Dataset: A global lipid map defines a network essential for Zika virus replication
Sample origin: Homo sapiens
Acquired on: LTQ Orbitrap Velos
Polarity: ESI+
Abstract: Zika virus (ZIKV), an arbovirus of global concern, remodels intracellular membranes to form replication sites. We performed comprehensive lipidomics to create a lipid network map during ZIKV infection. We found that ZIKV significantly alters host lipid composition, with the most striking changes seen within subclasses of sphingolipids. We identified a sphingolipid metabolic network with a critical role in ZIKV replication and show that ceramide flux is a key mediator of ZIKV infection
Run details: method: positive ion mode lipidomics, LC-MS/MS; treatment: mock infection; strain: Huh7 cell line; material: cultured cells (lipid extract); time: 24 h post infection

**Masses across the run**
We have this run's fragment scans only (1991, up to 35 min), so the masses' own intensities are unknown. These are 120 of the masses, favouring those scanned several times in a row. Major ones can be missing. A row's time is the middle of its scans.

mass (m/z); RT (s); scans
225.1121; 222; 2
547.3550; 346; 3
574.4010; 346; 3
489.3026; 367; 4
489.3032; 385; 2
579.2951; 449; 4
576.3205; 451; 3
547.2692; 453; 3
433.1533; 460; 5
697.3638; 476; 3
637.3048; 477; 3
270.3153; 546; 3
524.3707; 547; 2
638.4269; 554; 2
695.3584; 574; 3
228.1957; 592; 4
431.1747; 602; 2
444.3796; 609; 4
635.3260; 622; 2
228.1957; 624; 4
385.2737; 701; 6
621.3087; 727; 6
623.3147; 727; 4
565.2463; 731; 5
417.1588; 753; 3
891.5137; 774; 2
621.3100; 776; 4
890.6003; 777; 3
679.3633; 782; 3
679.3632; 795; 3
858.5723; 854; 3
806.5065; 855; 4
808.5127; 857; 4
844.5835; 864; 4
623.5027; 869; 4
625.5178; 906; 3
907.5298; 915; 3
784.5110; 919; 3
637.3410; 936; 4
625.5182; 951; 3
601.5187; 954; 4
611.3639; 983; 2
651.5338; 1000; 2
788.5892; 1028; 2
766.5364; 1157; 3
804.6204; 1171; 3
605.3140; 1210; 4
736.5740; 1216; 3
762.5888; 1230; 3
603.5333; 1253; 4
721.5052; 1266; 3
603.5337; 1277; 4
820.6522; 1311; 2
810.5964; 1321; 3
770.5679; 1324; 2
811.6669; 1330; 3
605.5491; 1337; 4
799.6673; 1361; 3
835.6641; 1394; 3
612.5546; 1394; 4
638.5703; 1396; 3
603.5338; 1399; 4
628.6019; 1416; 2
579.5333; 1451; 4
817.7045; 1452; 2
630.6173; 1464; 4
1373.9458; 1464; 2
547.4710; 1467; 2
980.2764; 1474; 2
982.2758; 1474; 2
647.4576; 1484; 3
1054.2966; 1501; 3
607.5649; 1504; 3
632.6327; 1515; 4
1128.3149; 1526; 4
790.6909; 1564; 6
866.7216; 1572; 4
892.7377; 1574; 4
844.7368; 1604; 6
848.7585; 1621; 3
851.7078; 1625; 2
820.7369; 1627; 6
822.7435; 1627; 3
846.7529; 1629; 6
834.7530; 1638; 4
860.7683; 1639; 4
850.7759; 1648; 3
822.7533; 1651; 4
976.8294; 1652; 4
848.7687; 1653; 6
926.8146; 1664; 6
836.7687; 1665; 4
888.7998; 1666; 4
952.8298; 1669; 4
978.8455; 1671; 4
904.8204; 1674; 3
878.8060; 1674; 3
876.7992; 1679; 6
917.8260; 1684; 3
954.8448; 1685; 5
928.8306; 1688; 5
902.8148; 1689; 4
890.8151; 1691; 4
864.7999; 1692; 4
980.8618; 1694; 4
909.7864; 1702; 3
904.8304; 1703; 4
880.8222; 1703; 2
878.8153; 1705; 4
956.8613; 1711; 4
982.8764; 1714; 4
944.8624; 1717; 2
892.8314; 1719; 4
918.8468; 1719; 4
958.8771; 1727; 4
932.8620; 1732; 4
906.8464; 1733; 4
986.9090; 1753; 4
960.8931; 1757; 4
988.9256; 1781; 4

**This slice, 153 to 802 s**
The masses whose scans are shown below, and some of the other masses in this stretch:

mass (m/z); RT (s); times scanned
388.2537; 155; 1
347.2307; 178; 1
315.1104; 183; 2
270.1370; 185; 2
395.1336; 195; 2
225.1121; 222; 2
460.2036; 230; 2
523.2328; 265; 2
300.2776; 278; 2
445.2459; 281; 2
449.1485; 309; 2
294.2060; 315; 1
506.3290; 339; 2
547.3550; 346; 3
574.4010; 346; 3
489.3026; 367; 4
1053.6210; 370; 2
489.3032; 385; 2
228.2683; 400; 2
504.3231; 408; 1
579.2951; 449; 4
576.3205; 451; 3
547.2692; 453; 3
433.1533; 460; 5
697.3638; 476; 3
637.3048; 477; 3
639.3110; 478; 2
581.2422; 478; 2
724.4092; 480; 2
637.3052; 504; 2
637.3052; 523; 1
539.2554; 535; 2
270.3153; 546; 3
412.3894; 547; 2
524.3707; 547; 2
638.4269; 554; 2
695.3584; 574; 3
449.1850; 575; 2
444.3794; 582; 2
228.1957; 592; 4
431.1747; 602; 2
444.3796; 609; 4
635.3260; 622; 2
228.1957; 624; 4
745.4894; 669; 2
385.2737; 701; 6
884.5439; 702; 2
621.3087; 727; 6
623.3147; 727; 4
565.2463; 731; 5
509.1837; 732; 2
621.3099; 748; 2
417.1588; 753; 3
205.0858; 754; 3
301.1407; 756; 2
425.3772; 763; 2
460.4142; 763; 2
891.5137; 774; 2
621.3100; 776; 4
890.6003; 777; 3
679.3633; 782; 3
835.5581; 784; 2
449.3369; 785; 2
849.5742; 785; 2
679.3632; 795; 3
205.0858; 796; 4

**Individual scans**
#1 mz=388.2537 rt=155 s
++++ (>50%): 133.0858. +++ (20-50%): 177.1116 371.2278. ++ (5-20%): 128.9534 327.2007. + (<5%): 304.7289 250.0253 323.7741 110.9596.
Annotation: [M+NH4]+ of C16H34O9, probably Octaethylene glycol, OCCOCCOCCOCCOCCOCCOCCOCCO. Confidence 0.89. Class: Organooxygen compounds.
Chance of each structure for C16H34O9 [M+NH4]+:
  Octaethylene glycol, OCCOCCOCCOCCOCCOCCOCCOCCO: 89%
  something else: 11%
Fragment ions:
  133.0858 = C6H13O3+
  177.1116 = C8H17O4+
  327.2007 = C14H31O8+
  371.2278 = C16H35O9+

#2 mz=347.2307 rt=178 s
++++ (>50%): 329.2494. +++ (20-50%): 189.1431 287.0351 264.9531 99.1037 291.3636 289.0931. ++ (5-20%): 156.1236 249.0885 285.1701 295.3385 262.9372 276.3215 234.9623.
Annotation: Unknown.

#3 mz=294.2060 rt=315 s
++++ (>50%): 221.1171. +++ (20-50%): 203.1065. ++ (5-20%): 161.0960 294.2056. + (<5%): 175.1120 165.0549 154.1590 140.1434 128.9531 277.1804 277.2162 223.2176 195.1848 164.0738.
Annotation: Likely formula C17H24O3 ([M+NH4]+, ion C17H28NO3+). Confidence 0.81. Class: Benzene and substituted derivatives.
Fragment ions:
  161.0960 = C11H13O+
  175.1120 = C12H15O+
  221.1171 = C13H17O3+
  294.2056 = C17H28NO3+ (precursor)

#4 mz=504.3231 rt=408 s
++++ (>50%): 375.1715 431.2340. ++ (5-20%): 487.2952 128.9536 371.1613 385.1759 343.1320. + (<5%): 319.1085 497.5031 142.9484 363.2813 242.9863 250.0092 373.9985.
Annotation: Best ion formula, uncertain: C29H47NO4P+. Another ion of the same compound would help confirm this. Confidence 0.72.
Fragment ions:
  319.1085 = C17H20O4P+
  375.1715 = C21H28O4P+
  431.2340 = C25H36O4P+
  487.2952 = C29H44O4P+

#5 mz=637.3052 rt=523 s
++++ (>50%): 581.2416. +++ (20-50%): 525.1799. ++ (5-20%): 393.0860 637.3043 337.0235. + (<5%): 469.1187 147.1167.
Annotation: Level 4: C29H48O15 | [M+H]+.
Fragment ions:
  393.0860 = C11H21O15+
  525.1799 = C21H33O15+
  581.2416 = C25H41O15+
  637.3043 = C29H49O15+ (precursor)

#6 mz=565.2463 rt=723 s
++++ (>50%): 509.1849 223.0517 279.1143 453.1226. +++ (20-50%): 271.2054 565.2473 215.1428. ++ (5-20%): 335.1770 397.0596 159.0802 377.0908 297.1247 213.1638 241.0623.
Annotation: Best ion formula, uncertain: C29H43O7P2+. Confidence 0.58.
Fragment ions:
  159.0802 = C11H11O+
  213.1638 = C16H21+
  215.1428 = C15H19O+
  223.0517 = C11H12O3P+
  241.0623 = C11H14O4P+
  271.2054 = C19H27O+
  279.1143 = C15H20O3P+
  297.1247 = C15H22O4P+
  335.1770 = C19H28O3P+
  377.0908 = C15H23O7P2+
  397.0596 = C17H19O7P2+
  453.1226 = C21H27O7P2+
  509.1849 = C25H35O7P2+
  565.2473 = C29H43O7P2+ (precursor)

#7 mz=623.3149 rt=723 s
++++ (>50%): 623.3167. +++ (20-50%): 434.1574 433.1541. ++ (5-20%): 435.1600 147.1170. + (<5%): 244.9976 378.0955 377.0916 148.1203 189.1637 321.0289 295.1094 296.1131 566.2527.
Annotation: Best ion formula, uncertain: C33H51O7P2+. The selected precursor is its M+2 isotope peak.

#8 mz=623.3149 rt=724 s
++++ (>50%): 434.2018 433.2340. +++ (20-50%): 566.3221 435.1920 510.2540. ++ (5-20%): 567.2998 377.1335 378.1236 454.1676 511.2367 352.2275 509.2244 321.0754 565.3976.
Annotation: Best ion formula, uncertain: C33H51O7P2+. The selected precursor is its M+2 isotope peak.

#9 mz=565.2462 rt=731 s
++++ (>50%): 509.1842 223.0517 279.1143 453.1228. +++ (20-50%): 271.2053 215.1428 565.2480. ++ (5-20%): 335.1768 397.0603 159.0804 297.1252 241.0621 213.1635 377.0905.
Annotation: Best ion formula, uncertain: C29H43O7P2+. Confidence 0.58.
Fragment ions:
  159.0804 = C11H11O+
  213.1635 = C16H21+
  215.1428 = C15H19O+
  223.0517 = C11H12O3P+
  241.0621 = C11H14O4P+
  271.2053 = C19H27O+
  279.1143 = C15H20O3P+
  297.1252 = C15H22O4P+
  335.1768 = C19H28O3P+
  377.0905 = C15H23O7P2+
  397.0603 = C17H19O7P2+
  453.1228 = C21H27O7P2+
  509.1842 = C25H35O7P2+
  565.2480 = C29H43O7P2+ (precursor)

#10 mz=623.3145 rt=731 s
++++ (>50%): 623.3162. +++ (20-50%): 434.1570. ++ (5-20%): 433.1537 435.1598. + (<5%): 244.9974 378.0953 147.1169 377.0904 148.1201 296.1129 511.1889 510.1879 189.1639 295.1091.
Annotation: Best ion formula, uncertain: C33H51O7P2+. The selected precursor is its M+2 isotope peak.

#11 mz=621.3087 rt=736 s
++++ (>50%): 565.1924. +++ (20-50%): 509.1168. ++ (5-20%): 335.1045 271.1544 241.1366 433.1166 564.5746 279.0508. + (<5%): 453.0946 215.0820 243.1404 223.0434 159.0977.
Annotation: Ion formula C33H51O7P2+; adduct and structure open. A better scan would help confirm this. Much of the strong signal is not assigned to this ion.

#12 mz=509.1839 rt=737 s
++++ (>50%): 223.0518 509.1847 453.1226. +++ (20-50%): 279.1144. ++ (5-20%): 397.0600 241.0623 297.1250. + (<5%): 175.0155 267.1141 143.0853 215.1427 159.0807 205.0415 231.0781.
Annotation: Likely metal adduct ion. Confidence 0.66.

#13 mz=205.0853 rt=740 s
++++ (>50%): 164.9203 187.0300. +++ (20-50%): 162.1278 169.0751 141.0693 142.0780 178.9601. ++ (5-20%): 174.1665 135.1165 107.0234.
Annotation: Likely inorganic or metal-containing ion. A better scan would help confirm this. Confidence 0.75.

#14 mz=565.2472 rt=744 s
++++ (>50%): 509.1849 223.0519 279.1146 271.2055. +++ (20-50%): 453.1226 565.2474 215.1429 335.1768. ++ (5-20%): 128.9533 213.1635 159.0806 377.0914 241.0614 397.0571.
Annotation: Best ion formula, uncertain: C29H43O7P2+. Confidence 0.58.
Fragment ions:
  159.0806 = C11H11O+
  213.1635 = C16H21+
  215.1429 = C15H19O+
  223.0519 = C11H12O3P+
  241.0614 = C11H14O4P+
  271.2055 = C19H27O+
  279.1146 = C15H20O3P+
  335.1768 = C19H28O3P+
  377.0914 = C15H23O7P2+
  453.1226 = C21H27O7P2+
  509.1849 = C25H35O7P2+
  565.2474 = C29H43O7P2+ (precursor)

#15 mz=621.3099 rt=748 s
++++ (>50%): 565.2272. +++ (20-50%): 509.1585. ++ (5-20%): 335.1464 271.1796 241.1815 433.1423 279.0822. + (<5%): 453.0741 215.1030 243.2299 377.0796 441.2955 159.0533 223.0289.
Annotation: Ion formula C33H51O7P2+; adduct and structure open. A better scan would help confirm this. Much of the strong signal is not assigned to this ion.

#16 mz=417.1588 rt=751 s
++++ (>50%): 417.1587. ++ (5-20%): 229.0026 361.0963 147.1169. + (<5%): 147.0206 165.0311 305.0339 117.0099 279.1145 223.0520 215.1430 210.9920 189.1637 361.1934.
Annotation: [M+H]+ of C19H30O6P2; best candidate, uncertain: CC(C)(C)c1ccc(OP2OCC3(COP(O)OC3)CO2)c(C(C)(C)C)c1. Confidence 0.58.
Chance of each structure for C19H30O6P2 [M+H]+:
  CC(C)(C)c1ccc(OP2OCC3(COP(O)OC3)CO2)c(C(C)(C)C)c1: 58%
  something else: 42%
Fragment ions:
  147.0206 = C5H8O3P+
  147.1169 = C11H15+
  189.1637 = C14H21+
  210.9920 = C5H9O5P2+
  215.1430 = C15H19O+
  223.0520 = C11H12O3P+
  229.0026 = C5H11O6P2+
  279.1145 = C15H20O3P+
  305.0339 = C11H15O6P2+
  361.0963 = C15H23O6P2+
  417.1587 = C19H31O6P2+ (precursor)

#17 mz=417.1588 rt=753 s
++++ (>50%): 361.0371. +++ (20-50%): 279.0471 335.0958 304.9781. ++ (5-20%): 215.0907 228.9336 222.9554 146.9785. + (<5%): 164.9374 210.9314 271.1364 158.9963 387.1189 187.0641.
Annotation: Best ion formula, uncertain: C19H31O6P2+. A better scan would help confirm this. Much of the strong signal is not assigned to this ion.

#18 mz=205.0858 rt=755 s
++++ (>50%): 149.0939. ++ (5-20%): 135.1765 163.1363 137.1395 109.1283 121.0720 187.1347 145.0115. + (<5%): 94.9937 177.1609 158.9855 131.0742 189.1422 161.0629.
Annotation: Likely inorganic or metal-containing ion. A better scan would help confirm this. Confidence 0.78.

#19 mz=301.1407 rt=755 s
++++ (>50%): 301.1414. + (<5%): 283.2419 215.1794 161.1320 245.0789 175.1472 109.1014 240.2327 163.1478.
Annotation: Likely formula C16H22O4 ([M+Na]+, ion C16H22NaO4+).

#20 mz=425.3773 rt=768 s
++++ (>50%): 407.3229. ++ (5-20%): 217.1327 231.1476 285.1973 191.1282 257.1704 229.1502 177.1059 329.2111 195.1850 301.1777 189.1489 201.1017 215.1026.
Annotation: Best ion formula, uncertain: C30H49O+. A better scan would help confirm this. Much of the strong signal is not assigned to this ion.

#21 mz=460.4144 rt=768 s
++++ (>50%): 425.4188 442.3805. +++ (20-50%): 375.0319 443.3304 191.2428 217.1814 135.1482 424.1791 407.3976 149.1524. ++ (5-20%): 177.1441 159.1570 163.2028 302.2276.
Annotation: Best ion formula, uncertain: C30H54NO2+. Much of the strong signal is not assigned to this ion.

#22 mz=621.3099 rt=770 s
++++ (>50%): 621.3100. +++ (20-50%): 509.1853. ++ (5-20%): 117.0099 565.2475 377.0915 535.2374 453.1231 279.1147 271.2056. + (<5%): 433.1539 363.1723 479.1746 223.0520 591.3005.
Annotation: [M+H]+ of C33H50O7P2; best candidate, uncertain: CC(C)(C)c1ccc(OP2OCC3(CO2)COP(=O)(Oc2ccc(C(C)(C)C)cc2C(C)(C)C)OC3)c(C(C)(C)C)c1. Confidence 0.55.
Chance of each structure for C33H50O7P2 [M+H]+:
  CC(C)(C)c1ccc(OP2OCC3(CO2)COP(=O)(Oc2ccc(C(C)(C)C)cc2C(C)(C)C)OC3)c(C(C)(C)C)c1: 55%
  something else: 45%
Fragment ions:
  223.0520 = C11H12O3P+
  271.2056 = C19H27O+
  279.1147 = C15H20O3P+
  363.1723 = C20H28O4P+
  377.0915 = C15H23O7P2+
  433.1539 = C19H31O7P2+
  453.1231 = C21H27O7P2+
  479.1746 = C24H33O6P2+
  509.1853 = C25H35O7P2+
  535.2374 = C28H41O6P2+
  565.2475 = C29H43O7P2+
  591.3005 = C32H49O6P2+
  621.3100 = C33H51O7P2+ (precursor)

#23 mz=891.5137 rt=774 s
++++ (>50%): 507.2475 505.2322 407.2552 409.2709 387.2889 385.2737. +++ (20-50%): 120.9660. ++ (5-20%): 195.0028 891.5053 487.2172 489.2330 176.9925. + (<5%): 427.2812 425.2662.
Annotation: Likely formula C50H77O10P ([M+Na]+, ion C50H77NaO10P+). Confidence 0.80. Class: Glycerophospholipids.
Fragment ions:
  176.9925 = C3H7NaO5P+
  195.0028 = C3H9NaO6P+
  385.2737 = C25H37O3+
  387.2889 = C25H39O3+
  505.2322 = C25H39NaO7P+
  507.2475 = C25H41NaO7P+
  891.5053 = C50H77NaO10P+ (precursor)

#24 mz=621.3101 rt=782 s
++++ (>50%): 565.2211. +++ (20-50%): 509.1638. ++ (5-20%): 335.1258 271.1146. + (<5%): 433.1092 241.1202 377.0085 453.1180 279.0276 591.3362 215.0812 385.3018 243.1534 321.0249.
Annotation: Ion formula C33H51O7P2+; adduct and structure open. A better scan would help confirm this. Much of the strong signal is not assigned to this ion.

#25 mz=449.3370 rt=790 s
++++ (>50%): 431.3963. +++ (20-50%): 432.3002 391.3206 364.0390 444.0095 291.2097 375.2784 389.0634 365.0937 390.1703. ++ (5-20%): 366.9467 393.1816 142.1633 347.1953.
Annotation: Best ion formula, uncertain: C26H45N2O4+. A better scan would help confirm this. Much of the strong signal is not assigned to this ion.

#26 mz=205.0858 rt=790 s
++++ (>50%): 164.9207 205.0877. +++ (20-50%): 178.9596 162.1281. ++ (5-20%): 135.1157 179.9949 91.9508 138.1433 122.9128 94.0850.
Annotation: Likely inorganic or metal-containing ion. A better scan would help confirm this. Confidence 0.78.

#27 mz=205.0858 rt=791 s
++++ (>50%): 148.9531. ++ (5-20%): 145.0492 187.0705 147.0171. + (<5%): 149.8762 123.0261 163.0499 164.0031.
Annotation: Best ion formula, uncertain: C12H13O3+. A better scan would help confirm this. Much of the strong signal is not assigned to this ion.

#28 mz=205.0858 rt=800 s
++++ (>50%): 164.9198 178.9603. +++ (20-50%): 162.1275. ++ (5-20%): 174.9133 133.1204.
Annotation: Likely inorganic or metal-containing ion. A better scan would help confirm this. Confidence 0.78.

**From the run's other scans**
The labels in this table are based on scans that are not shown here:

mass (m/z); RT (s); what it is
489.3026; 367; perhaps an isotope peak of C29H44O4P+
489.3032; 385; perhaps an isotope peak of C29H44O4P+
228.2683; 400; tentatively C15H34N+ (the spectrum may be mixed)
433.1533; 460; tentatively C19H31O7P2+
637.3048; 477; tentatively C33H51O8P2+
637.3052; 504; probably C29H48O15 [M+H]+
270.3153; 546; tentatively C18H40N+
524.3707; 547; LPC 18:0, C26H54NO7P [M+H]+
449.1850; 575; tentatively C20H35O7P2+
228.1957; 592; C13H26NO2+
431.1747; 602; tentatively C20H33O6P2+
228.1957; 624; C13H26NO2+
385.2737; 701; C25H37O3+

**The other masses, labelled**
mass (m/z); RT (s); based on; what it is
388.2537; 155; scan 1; likely Octaethylene glycol, C16H34O9 [M+NH4]+, usually a lab contaminant
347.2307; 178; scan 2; unknown
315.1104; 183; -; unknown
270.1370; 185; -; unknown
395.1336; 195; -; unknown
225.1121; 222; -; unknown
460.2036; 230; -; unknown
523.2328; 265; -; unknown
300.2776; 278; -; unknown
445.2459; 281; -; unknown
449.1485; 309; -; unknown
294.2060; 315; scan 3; probably C17H24O3 [M+NH4]+
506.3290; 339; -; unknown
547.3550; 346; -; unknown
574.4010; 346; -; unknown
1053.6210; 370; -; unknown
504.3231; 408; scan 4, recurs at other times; tentatively C29H47NO4P+ (perhaps background, or a peak's tail)
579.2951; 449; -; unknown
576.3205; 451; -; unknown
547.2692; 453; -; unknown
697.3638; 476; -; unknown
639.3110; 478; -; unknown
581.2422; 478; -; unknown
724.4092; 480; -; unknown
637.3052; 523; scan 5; probably C29H48O15 [M+H]+
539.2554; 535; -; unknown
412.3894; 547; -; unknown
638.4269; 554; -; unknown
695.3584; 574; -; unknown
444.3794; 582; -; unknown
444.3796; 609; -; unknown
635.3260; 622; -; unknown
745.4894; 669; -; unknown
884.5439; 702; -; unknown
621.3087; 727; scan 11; probably C33H51O7P2+ (the spectrum may be mixed)
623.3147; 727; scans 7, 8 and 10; perhaps an isotope peak of C33H51O7P2+
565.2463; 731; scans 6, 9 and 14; tentatively C29H43O7P2+
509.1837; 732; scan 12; probably a metal adduct ion
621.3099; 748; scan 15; probably C33H51O7P2+ (the spectrum may be mixed)
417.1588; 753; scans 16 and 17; tentatively CC(C)(C)c1ccc(OP2OCC3(COP(O)OC3)CO2)c(C(C)(C)C)c1, C19H30O6P2 [M+H]+, usually a lab contaminant
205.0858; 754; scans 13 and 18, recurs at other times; probably an inorganic or metal-containing ion (perhaps background, or a peak's tail)
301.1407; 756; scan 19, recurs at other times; probably C16H22O4 [M+Na]+ (perhaps background, or a peak's tail)
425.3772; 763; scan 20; tentatively C30H49O+ (the spectrum may be mixed)
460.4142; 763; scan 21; tentatively C30H54NO2+ (the spectrum may be mixed)
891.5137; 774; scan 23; probably C50H77O10P [M+Na]+
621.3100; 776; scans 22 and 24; tentatively CC(C)(C)c1ccc(OP2OCC3(CO2)COP(=O)(Oc2ccc(C(C)(C)C)cc2C(C)(C)C)OC3)c(C(C)(C)C)c1, C33H50O7P2 [M+H]+, usually a lab contaminant
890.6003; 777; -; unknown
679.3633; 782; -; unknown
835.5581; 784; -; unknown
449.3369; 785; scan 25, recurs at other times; tentatively C26H45N2O4+ (the spectrum may be mixed) (perhaps background, or a peak's tail)
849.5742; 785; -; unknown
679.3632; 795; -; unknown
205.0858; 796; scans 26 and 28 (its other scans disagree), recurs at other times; probably an inorganic or metal-containing ion (perhaps background, or a peak's tail)